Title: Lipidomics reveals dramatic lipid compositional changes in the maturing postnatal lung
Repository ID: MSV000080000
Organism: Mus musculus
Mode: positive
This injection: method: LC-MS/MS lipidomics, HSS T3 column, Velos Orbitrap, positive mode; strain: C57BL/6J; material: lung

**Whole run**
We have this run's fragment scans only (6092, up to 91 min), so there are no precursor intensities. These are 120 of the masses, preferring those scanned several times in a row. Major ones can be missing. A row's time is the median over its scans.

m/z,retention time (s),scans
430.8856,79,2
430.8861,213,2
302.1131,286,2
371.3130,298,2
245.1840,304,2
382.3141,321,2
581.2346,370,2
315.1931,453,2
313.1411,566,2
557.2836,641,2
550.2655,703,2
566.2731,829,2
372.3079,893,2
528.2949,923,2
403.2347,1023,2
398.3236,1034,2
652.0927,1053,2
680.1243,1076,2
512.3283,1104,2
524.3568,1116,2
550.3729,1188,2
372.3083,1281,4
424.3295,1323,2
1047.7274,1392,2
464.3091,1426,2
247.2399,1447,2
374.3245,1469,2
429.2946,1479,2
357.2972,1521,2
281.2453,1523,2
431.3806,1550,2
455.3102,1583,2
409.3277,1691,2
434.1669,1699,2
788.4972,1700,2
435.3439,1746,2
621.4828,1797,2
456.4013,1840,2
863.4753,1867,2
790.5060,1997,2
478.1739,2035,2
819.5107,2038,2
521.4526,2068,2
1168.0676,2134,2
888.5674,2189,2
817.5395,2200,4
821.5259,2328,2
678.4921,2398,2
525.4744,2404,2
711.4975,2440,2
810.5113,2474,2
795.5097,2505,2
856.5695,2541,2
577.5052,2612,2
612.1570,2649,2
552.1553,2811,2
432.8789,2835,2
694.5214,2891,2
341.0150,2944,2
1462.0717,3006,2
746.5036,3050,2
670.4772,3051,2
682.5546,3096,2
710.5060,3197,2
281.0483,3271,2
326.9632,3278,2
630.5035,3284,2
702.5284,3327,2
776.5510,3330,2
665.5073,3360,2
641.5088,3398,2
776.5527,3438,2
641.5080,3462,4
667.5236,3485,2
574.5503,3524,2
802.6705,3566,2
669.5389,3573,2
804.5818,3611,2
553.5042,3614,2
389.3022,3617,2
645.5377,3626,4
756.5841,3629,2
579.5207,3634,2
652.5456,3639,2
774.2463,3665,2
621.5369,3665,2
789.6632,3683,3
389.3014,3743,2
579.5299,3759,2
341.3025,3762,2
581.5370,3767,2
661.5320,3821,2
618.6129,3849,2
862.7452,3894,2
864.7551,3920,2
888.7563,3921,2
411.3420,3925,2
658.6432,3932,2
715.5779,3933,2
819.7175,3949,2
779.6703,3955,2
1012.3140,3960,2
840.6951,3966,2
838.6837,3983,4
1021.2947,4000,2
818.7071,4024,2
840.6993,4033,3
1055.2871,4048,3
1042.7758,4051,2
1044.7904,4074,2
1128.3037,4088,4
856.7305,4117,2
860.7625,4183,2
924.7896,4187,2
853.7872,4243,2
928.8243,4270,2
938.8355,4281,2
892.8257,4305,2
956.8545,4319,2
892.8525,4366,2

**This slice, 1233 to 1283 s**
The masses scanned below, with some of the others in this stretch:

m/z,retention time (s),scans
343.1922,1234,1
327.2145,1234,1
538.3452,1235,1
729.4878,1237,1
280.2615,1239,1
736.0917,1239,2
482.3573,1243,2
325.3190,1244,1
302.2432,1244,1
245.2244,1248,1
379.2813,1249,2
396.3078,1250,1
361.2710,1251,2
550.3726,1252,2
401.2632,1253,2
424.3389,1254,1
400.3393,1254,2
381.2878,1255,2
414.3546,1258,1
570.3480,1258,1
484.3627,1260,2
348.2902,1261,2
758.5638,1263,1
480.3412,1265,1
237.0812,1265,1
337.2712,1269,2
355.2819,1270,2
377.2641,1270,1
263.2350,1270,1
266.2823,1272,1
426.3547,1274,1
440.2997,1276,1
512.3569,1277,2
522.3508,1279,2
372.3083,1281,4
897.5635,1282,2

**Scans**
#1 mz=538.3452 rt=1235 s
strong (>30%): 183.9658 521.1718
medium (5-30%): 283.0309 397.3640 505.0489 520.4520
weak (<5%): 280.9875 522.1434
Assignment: Best ion formula, uncertain: C26H53NO8P+. This scan alone may not settle the call.

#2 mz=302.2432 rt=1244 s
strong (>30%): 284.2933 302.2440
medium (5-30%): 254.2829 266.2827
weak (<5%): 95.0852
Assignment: Ion formula C18H33NNaO+; adduct and structure open. Another ion of the same compound would help confirm this. Some main peaks are unassigned, so the spectrum may be mixed.

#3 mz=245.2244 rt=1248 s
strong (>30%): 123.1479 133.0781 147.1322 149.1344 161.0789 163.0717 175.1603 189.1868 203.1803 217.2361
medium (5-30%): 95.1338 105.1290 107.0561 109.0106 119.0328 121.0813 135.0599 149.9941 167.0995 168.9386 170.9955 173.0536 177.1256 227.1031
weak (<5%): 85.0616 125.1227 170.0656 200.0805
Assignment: Best ion formula, uncertain: C18H29+. Another ion of the same compound would help confirm this. Some main peaks are unassigned, so the spectrum may be mixed.

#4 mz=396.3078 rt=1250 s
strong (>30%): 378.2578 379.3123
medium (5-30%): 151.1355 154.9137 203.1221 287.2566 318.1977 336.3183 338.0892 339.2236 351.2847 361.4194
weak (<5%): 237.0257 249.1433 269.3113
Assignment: Best ion formula, uncertain: C23H42NO4+. Some main peaks are unassigned, so the spectrum may be mixed.

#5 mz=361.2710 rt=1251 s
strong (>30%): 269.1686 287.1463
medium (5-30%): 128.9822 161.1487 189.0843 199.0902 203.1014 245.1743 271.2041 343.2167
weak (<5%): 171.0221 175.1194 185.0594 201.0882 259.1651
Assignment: Ion formula C23H37O3+; adduct and structure open. This scan alone may not settle the call. Some main peaks are unassigned, so the spectrum may be mixed.

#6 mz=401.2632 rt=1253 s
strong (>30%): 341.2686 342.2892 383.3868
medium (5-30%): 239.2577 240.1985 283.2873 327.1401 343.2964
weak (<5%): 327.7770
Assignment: Best ion formula, uncertain: C23H38NaO4+. Another ion of the same compound would help confirm this.

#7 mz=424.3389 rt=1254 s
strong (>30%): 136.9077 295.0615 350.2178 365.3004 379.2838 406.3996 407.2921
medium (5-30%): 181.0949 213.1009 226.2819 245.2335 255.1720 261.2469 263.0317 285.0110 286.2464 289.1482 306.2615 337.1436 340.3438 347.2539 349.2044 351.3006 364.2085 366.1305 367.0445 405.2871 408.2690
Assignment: Best ion formula, uncertain: C25H46NO4+. Some main peaks are unassigned, so the spectrum may be mixed.

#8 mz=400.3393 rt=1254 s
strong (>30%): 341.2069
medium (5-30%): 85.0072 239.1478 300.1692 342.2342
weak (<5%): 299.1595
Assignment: Best ion formula, uncertain: C23H46NO4+. Some main peaks are unassigned, so the spectrum may be mixed.

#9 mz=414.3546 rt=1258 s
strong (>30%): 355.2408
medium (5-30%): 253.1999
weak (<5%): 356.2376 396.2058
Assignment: Best ion formula, uncertain: C24H48NO4+. Some main peaks are unassigned, so the spectrum may be mixed.

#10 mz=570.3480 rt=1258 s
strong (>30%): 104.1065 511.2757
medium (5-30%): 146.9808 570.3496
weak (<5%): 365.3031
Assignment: Tentatively the lipid LPC 20:2 (C28H54NO7P, [M+Na]+).
Annotated peaks: m/z 104.1065 C5H14NO+; m/z 146.9808 C2H5NaO4P+; m/z 365.3031 C23H41O3+; m/z 511.2757 C25H45NaO7P+ (loss of C3H9N); m/z 570.3496 precursor

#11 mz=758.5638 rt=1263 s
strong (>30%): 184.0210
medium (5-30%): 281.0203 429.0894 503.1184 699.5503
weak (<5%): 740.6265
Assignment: Best ion formula, uncertain: C42H81NO8P+.

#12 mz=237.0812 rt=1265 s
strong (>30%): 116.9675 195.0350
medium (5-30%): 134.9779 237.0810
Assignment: Reads as inorganic or metal-containing ion.

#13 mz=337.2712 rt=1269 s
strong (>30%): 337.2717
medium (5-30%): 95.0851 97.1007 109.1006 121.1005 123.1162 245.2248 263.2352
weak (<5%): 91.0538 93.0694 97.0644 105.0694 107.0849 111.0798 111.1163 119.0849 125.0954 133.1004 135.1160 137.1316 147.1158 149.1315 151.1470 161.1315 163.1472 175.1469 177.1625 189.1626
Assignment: Ion formula C21H37O3+; adduct and structure open.
Annotated peaks: m/z 91.0538 C7H7+; m/z 93.0694 C7H9+; m/z 95.0851 C7H11+; m/z 97.0644 C6H9O+; m/z 97.1007 C7H13+; m/z 105.0694 C8H9+; m/z 107.0849 C8H11+; m/z 109.1006 C8H13+; m/z 111.0798 C7H11O+; m/z 111.1163 C8H15+; m/z 119.0849 C9H11+; m/z 121.1005 C9H13+; m/z 123.1162 C9H15+; m/z 125.0954 C8H13O+; m/z 133.1004 C10H13+; m/z 135.1160 C10H15+; m/z 137.1316 C10H17+; m/z 147.1158 C11H15+ (loss of C10H22O3); m/z 149.1315 C11H17+ (loss of C10H20O3); m/z 151.1470 C11H19+ (loss of C10H18O3); m/z 161.1315 C12H17+ (loss of C9H20O3); m/z 163.1472 C12H19+ (loss of C9H18O3); m/z 175.1469 C13H19+ (loss of C8H18O3); m/z 177.1625 C13H21+ (loss of C8H16O3); m/z 189.1626 C14H21+ (loss of C7H16O3); m/z 245.2248 C18H29+ (loss of C3H8O3); m/z 263.2352 C18H31O+ (loss of C3H6O2); m/z 337.2717 precursor

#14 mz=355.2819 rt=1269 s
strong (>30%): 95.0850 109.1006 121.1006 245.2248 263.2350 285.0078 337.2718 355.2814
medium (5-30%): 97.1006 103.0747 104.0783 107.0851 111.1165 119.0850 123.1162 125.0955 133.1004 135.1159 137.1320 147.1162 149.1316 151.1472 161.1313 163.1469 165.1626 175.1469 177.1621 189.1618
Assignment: C21H39O4+; most likely C21H38O4 as [M+H]+. No structure assigned.
Annotated peaks: m/z 95.0850 C7H11+; m/z 97.1006 C7H13+; m/z 103.0747 C5H11O2+; m/z 107.0851 C8H11+; m/z 109.1006 C8H13+; m/z 111.1165 C8H15+; m/z 119.0850 C9H11+; m/z 121.1006 C9H13+; m/z 123.1162 C9H15+; m/z 125.0955 C8H13O+; m/z 133.1004 C10H13+; m/z 135.1159 C10H15+; m/z 137.1320 C10H17+; m/z 147.1162 C11H15+; m/z 149.1316 C11H17+; m/z 151.1472 C11H19+; m/z 161.1313 C12H17+; m/z 163.1469 C12H19+ (loss of C9H20O4); m/z 165.1626 C12H21+ (loss of C9H18O4); m/z 175.1469 C13H19+; m/z 177.1621 C13H21+ (loss of C8H18O4); m/z 189.1618 C14H21+; m/z 245.2248 C18H29+; m/z 263.2350 C18H31O+ (loss of C3H8O3); m/z 337.2718 C21H37O3+ (loss of H2O); m/z 355.2814 precursor

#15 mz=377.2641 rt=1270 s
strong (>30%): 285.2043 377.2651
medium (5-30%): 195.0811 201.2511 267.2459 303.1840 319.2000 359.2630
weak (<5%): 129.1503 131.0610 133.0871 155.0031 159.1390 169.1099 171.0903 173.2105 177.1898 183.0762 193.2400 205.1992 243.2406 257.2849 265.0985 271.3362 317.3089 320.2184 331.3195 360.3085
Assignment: Comes out with scan 14, and the two masses fit one molecule, C21H38O4, as [M+H]+ there and [M+Na]+ here. So this ion is probably C21H38NaO4+.

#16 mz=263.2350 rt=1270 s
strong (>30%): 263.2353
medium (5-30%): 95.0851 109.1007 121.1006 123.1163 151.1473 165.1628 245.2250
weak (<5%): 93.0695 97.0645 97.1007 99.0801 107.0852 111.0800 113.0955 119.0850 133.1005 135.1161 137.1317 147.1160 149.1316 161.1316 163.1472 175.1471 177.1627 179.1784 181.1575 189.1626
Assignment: Ion formula C18H31O+; adduct and structure open. Likely class: Fatty Acyls. Possibly formed in the source.
Annotated peaks: m/z 93.0695 C7H9+ (loss of C11H22O); m/z 95.0851 C7H11+ (loss of C11H20O); m/z 97.0645 C6H9O+ (loss of C12H22); m/z 97.1007 C7H13+ (loss of C11H18O); m/z 99.0801 C6H11O+ (loss of C12H20); m/z 107.0852 C8H11+ (loss of C10H20O); m/z 109.1007 C8H13+ (loss of C10H18O); m/z 111.0800 C7H11O+ (loss of C11H20); m/z 113.0955 C7H13O+ (loss of C11H18); m/z 119.0850 C9H11+ (loss of C9H20O); m/z 121.1006 C9H13+ (loss of C9H18O); m/z 123.1163 C9H15+ (loss of C9H16O); m/z 133.1005 C10H13+ (loss of C8H18O); m/z 135.1161 C10H15+ (loss of C8H16O); m/z 137.1317 C10H17+ (loss of C8H14O); m/z 147.1160 C11H15+ (loss of C7H16O); m/z 149.1316 C11H17+ (loss of C7H14O); m/z 151.1473 C11H19+ (loss of C7H12O); m/z 161.1316 C12H17+ (loss of C6H14O); m/z 163.1472 C12H19+ (loss of C6H12O); m/z 165.1628 C12H21+ (loss of C6H10O); m/z 175.1471 C13H19+ (loss of C5H12O); m/z 177.1627 C13H21+ (loss of C5H10O); m/z 179.1784 C13H23+ (loss of C5H8O); m/z 181.1575 C12H21O+ (loss of C6H10); m/z 189.1626 C14H21+ (loss of C4H10O); m/z 245.2250 C18H29+ (loss of H2O); m/z 263.2353 precursor

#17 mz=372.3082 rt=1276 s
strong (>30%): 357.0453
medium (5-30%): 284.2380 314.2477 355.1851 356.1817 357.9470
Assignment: Best ion formula, uncertain: C21H42NO4+. Some main peaks are unassigned, so the spectrum may be mixed.

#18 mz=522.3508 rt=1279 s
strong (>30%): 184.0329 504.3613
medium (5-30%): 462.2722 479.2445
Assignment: Ion formula C26H53NO7P+; adduct and structure open. This scan alone may not settle the call. Some main peaks are unassigned, so the spectrum may be mixed.

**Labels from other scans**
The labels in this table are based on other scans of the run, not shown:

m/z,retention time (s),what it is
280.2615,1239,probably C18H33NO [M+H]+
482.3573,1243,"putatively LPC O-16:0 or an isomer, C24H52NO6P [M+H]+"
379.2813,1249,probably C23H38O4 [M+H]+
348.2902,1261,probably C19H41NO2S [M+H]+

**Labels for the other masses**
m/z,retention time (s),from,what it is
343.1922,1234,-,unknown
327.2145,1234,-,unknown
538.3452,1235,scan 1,tentatively C26H53NO8P+
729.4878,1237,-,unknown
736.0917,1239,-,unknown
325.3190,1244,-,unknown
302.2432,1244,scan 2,probably C18H33NNaO+ (the spectrum may be mixed)
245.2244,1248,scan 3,tentatively C18H29+ (the spectrum may be mixed)
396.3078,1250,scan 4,tentatively C23H42NO4+ (the spectrum may be mixed)
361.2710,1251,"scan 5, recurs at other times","probably C23H37O3+ (the spectrum may be mixed) (perhaps background, or a peak's tail)"
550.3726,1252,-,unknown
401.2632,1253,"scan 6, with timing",probably [M+Na]+ of the molecule that gives 379.2813 (C23H38O4)
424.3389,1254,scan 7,tentatively C25H46NO4+ (the spectrum may be mixed)
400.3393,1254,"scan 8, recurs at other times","tentatively C23H46NO4+ (the spectrum may be mixed) (perhaps background, or a peak's tail)"
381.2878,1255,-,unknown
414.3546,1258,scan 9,tentatively C24H48NO4+ (the spectrum may be mixed)
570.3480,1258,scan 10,"tentatively LPC 20:2, C28H54NO7P [M+Na]+"
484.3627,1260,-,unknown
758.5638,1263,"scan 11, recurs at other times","tentatively C42H81NO8P+ (perhaps background, or a peak's tail)"
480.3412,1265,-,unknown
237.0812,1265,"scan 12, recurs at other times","probably an inorganic or metal-containing ion (perhaps background, or a peak's tail)"
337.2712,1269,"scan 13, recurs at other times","C21H37O3+ (perhaps background, or a peak's tail)"
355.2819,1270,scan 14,probably C21H38O4 [M+H]+
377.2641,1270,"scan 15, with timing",probably [M+Na]+ of the molecule that gives 355.2819 (C21H38O4)
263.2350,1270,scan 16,C18H31O+
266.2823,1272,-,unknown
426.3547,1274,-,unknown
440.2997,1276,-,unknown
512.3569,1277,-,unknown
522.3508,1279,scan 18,probably C26H53NO7P+ (the spectrum may be mixed)
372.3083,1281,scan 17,tentatively C21H42NO4+ (the spectrum may be mixed)
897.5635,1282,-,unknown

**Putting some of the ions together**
- At 1249 s, 2 masses probably come from one molecule, C23H38O4: 379.2813 [M+H]+ and 401.2632 [M+Na]+.
- At 1270 s, 2 masses probably come from one molecule, C21H38O4: 355.2819 [M+H]+ and 377.2641 [M+Na]+.